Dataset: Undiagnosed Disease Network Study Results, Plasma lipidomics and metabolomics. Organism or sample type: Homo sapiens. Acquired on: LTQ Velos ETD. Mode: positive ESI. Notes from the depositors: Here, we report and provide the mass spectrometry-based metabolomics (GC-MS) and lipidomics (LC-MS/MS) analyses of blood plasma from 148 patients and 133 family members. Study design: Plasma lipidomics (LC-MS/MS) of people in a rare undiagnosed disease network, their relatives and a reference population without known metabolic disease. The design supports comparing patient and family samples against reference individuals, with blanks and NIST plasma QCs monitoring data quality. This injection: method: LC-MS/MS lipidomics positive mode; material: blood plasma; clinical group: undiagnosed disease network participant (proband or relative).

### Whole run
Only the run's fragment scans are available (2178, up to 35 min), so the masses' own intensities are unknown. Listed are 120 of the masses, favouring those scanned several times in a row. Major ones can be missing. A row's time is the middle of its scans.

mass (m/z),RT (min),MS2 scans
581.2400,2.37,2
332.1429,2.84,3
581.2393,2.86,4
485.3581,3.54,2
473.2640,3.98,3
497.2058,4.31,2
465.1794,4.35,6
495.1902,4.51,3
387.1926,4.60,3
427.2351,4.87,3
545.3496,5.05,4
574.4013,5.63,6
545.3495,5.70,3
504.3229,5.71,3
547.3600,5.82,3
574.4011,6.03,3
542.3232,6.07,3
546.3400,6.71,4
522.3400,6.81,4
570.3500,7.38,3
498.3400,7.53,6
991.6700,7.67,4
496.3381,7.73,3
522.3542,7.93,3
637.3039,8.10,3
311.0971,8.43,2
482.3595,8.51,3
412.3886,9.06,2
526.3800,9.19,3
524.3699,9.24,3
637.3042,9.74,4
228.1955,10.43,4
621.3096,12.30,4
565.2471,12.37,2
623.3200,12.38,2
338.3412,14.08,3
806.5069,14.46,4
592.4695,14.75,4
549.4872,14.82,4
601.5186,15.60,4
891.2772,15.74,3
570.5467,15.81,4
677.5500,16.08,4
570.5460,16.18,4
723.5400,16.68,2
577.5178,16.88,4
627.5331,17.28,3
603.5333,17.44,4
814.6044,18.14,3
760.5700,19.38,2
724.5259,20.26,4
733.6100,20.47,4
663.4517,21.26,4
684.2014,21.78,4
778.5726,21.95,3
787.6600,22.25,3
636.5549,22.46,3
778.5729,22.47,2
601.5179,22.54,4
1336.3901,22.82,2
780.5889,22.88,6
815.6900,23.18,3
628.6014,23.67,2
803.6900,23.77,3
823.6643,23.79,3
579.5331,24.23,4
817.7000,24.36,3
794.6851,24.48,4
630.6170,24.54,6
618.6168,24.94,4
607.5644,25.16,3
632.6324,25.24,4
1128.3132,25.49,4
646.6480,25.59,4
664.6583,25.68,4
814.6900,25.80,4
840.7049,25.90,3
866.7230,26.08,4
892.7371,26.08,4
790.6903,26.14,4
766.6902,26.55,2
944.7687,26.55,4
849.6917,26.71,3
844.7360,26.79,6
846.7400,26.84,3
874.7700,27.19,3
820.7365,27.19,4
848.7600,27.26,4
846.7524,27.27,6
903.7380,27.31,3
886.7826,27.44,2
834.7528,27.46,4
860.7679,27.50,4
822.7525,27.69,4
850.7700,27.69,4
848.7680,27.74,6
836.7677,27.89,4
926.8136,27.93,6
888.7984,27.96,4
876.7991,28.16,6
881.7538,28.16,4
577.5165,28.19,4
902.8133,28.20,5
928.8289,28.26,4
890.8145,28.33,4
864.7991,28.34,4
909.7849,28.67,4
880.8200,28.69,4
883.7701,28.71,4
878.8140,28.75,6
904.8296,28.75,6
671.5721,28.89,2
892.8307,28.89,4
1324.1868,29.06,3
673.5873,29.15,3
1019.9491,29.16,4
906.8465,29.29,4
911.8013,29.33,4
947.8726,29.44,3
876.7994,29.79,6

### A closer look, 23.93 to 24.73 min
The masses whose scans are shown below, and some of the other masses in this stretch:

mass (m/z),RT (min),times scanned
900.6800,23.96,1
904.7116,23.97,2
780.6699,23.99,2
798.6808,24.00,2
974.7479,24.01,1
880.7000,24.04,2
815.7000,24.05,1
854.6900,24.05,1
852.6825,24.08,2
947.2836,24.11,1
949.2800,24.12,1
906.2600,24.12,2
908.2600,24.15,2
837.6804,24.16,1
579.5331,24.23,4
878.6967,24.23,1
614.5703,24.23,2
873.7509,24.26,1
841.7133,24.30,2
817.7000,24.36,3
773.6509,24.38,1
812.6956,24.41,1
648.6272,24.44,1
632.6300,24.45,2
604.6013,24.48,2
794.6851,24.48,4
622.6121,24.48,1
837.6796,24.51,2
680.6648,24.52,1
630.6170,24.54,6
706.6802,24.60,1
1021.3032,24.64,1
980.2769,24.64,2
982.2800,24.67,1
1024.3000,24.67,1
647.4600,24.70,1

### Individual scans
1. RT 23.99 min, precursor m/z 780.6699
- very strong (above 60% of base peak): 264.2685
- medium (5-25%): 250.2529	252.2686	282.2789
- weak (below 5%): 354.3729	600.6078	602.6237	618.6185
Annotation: C47H90NO7+; most likely C47H91NO8 as [M+H-H2O]+. No structure assigned. Likely class: Sphingolipids.
Annotated peaks:
  602.6237: C41H80NO+
  282.2789: C18H36NO+
  264.2685: C18H34N+
  252.2686: C17H34N+
  250.2529: C17H32N+

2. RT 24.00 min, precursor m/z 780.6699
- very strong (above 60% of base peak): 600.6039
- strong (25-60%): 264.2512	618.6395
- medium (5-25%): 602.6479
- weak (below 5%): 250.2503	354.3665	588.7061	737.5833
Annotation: The ion is C47H90NO7+. This scan alone may not settle the call.

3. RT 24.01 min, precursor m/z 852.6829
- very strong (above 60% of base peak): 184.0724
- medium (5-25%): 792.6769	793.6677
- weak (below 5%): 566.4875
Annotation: [M+H]+ of PC O-42:4, C50H94NO7P (rule-based lipid annotation).
Annotated peaks:
  792.6769: C49H93O5P+•
  184.0724: C5H15NO4P+

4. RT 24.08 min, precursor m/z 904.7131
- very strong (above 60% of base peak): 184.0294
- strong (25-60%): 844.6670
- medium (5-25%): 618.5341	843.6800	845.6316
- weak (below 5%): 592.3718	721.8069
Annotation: Ion formula probably C54H99NO7P+. This scan alone may not settle the call.

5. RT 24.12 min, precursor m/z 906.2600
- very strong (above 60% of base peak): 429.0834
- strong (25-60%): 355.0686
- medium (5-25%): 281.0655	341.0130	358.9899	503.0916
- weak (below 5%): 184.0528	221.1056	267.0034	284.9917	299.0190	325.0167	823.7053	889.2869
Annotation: Likely siloxane background ion. This scan alone may not settle the call.

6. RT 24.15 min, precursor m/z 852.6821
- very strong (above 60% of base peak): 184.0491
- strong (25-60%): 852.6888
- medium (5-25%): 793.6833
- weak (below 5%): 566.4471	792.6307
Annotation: Ion formula probably C50H95NO7P+. This scan alone may not settle the call.
Annotated peaks:
  852.6888: C50H95NO7P+ (precursor)
  793.6833: C49H94O5P+ loss of CHNO2

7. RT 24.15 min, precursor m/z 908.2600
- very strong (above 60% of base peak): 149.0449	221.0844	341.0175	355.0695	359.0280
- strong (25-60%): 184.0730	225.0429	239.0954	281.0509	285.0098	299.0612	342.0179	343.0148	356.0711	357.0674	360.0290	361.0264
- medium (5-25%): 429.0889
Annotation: No formula scored well. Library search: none.

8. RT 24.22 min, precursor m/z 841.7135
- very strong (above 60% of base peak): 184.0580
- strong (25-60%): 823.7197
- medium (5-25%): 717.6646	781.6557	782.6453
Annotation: Ion formula probably C49H98N2O6P+. This scan alone may not settle the call. Much of the strong signal is not assigned to this ion.

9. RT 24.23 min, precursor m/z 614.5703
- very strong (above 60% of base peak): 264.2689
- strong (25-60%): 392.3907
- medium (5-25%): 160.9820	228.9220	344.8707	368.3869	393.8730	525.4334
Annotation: Ion formula probably C37H76NO5+. This scan alone may not settle the call.

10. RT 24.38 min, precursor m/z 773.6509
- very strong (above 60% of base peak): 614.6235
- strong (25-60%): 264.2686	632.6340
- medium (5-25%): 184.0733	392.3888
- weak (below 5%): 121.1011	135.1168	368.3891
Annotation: The ion is C44H90N2O6P+. Likely class: Organic phosphoric acids and derivatives.
Annotated peaks:
  632.6340: C42H82NO2+
  614.6235: C42H80NO+
  392.3888: C26H50NO+
  264.2686: C18H34N+
  184.0733: C5H15NO4P+

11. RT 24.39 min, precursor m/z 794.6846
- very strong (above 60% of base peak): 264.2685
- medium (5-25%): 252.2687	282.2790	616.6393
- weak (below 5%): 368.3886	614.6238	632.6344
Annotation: C48H92NO7+; most likely C48H93NO8 as [M+H-H2O]+. No structure assigned. Likely class: Sphingolipids.
Annotated peaks:
  616.6393: C42H82NO+
  282.2790: C18H36NO+
  264.2685: C18H34N+
  252.2687: C17H34N+

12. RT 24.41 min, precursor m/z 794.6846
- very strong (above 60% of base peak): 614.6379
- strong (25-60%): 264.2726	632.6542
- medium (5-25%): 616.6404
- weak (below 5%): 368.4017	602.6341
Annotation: Ion formula probably C48H92NO7+. This scan alone may not settle the call.

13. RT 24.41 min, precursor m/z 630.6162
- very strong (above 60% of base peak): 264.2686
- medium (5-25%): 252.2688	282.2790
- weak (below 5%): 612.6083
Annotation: Tentatively the lipid Cer 42:2;O2 (C42H81NO3, [M+H-H2O]+).
Annotated peaks:
  282.2790: C18H36NO+
  264.2686: C18H34N+
  252.2688: C17H34N+

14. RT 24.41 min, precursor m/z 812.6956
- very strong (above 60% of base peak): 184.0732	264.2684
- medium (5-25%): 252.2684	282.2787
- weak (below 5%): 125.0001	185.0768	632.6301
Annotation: [M+H]+ of HexCer 18:1;O2/24:0, C48H93NO8 (rule-based lipid annotation).
Annotated peaks:
  282.2787: C18H36NO+
  264.2684: C18H34N+
  252.2684: C17H34N+

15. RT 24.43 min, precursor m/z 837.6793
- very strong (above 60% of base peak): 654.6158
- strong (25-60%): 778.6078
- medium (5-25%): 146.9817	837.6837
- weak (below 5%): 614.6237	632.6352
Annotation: Likely the lipid SM 42:1;O2 (C47H95N2O6P, [M+Na]+).
Annotated peaks:
  837.6837: C47H95N2NaO6P+ (precursor)
  778.6078: C44H86NNaO6P+ loss of C3H9N
  146.9817: C2H5NaO4P+

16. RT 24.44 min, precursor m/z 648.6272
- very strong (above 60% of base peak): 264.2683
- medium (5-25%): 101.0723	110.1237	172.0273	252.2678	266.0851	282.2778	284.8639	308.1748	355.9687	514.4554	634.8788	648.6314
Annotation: Fragments are those of a ceramide. Mass fits Cer 18:1;O2/24:1, C42H81NO3, as [M+H]+.
Annotated peaks:
  648.6314: C42H82NO3+ (precursor)
  264.2683: C18H34N+
  252.2678: C17H34N+

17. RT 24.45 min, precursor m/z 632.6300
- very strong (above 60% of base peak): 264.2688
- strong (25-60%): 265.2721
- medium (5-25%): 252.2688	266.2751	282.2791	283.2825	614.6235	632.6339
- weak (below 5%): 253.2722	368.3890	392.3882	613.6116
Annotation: [M+H-H2O]+ of Cer 18:1;O2/24:0, C42H83NO3 (rule-based lipid annotation).
Annotated peaks:
  632.6339: C42H82NO2+ (precursor)
  614.6235: C42H80NO+ loss of H2O
  282.2791: C18H36NO+
  264.2688: C18H34N+
  252.2688: C17H34N+

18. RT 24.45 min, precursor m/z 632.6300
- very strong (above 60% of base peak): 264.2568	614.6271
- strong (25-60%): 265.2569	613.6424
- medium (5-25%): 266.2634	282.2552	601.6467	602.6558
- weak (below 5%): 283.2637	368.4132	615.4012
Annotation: The ion is C42H82NO2+. This scan alone may not settle the call. Much of the strong signal is not assigned to this ion.

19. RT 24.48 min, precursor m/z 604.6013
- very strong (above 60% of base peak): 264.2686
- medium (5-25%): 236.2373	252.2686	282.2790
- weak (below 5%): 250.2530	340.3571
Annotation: The fragments point to ceramide: Cer 18:1;O2/22:0, C40H79NO3, [M+H-H2O]+. Double-bond positions are not determined.
Annotated peaks:
  282.2790: C18H36NO+
  264.2686: C18H34N+
  252.2686: C17H34N+
  250.2530: C17H32N+
  236.2373: C16H30N+

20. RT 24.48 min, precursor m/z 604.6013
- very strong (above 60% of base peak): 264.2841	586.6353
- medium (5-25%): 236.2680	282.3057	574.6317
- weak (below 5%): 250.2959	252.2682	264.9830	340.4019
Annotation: Likely inorganic or metal-containing ion.

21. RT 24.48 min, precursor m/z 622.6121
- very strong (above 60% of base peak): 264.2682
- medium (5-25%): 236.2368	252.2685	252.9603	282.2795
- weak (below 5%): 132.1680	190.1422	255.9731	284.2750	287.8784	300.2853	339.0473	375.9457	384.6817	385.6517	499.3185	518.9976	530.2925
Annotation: Level 3: Cer 18:1;O2/22:0 | C40H79NO3 | [M+H]+.
Annotated peaks:
  282.2795: C18H36NO+
  264.2682: C18H34N+
  252.2685: C17H34N+
  236.2368: C16H30N+

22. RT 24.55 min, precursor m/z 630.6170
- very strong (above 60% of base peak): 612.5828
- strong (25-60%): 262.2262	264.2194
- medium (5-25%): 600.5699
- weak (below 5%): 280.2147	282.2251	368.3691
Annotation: Tentatively the lipid Cer 42:2;O2 (C42H81NO3, [M+H-H2O]+). This scan alone may not settle the call.
Annotated peaks:
  612.5828: C42H76O2+•
  600.5699: C40H74NO2+ loss of C2H6

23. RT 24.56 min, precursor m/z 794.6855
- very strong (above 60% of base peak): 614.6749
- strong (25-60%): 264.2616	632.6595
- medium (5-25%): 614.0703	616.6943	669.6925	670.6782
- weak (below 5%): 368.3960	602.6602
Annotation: Ion formula probably C48H92NO7+.

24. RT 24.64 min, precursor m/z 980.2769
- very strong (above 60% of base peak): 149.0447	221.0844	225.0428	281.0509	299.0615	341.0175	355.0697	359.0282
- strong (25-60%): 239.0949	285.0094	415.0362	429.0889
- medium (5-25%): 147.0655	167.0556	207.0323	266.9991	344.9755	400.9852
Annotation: Fragments with one fitting formula: 149.0447 C5H9O5+, 147.0655 C6H11O4+. No formula scored well. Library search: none.

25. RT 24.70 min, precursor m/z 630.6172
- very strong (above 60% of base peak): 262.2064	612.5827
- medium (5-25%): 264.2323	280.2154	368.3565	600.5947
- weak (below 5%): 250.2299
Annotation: Likely the lipid Cer 42:2;O2 (C42H81NO3, [M+H-H2O]+). This scan alone may not settle the call.
Annotated peaks:
  612.5827: C42H76O2+•
  264.2323: C17H30NO+

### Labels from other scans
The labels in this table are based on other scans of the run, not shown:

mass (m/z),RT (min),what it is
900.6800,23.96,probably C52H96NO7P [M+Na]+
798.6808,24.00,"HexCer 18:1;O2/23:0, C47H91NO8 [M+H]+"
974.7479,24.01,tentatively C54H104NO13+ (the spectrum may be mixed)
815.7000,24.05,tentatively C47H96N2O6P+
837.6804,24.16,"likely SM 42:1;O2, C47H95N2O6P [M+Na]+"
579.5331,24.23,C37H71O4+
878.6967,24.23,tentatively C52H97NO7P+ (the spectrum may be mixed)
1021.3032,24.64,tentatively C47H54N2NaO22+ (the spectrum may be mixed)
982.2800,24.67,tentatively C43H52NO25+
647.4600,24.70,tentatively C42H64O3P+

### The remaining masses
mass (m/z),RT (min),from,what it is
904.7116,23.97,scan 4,tentatively C54H99NO7P+
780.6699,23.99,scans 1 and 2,probably C47H91NO8 [M+H-H2O]+
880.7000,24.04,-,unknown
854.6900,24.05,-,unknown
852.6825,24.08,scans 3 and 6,"PC O-42:4, C50H94NO7P [M+H]+"
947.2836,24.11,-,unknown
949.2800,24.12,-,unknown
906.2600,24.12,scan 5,probably a siloxane background ion
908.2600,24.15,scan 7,unknown
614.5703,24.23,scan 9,tentatively C37H76NO5+
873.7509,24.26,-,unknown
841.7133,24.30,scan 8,tentatively C49H98N2O6P+ (the spectrum may be mixed)
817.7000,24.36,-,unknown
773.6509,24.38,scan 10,C44H90N2O6P+
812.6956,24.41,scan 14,"HexCer 18:1;O2/24:0, C48H93NO8 [M+H]+"
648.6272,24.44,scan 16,"Cer 18:1;O2/24:1, C42H81NO3 [M+H]+"
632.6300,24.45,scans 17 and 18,"Cer 18:1;O2/24:0, C42H83NO3 [M+H-H2O]+"
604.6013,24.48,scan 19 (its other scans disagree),"Cer 18:1;O2/22:0, C40H79NO3 [M+H-H2O]+"
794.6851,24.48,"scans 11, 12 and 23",probably C48H93NO8 [M+H-H2O]+
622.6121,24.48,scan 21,"Cer 18:1;O2/22:0, C40H79NO3 [M+H]+"
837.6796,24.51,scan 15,"likely SM 42:1;O2, C47H95N2O6P [M+Na]+"
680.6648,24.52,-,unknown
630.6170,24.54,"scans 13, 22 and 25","likely Cer 42:2;O2, C42H81NO3 [M+H-H2O]+"
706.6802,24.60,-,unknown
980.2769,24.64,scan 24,unknown
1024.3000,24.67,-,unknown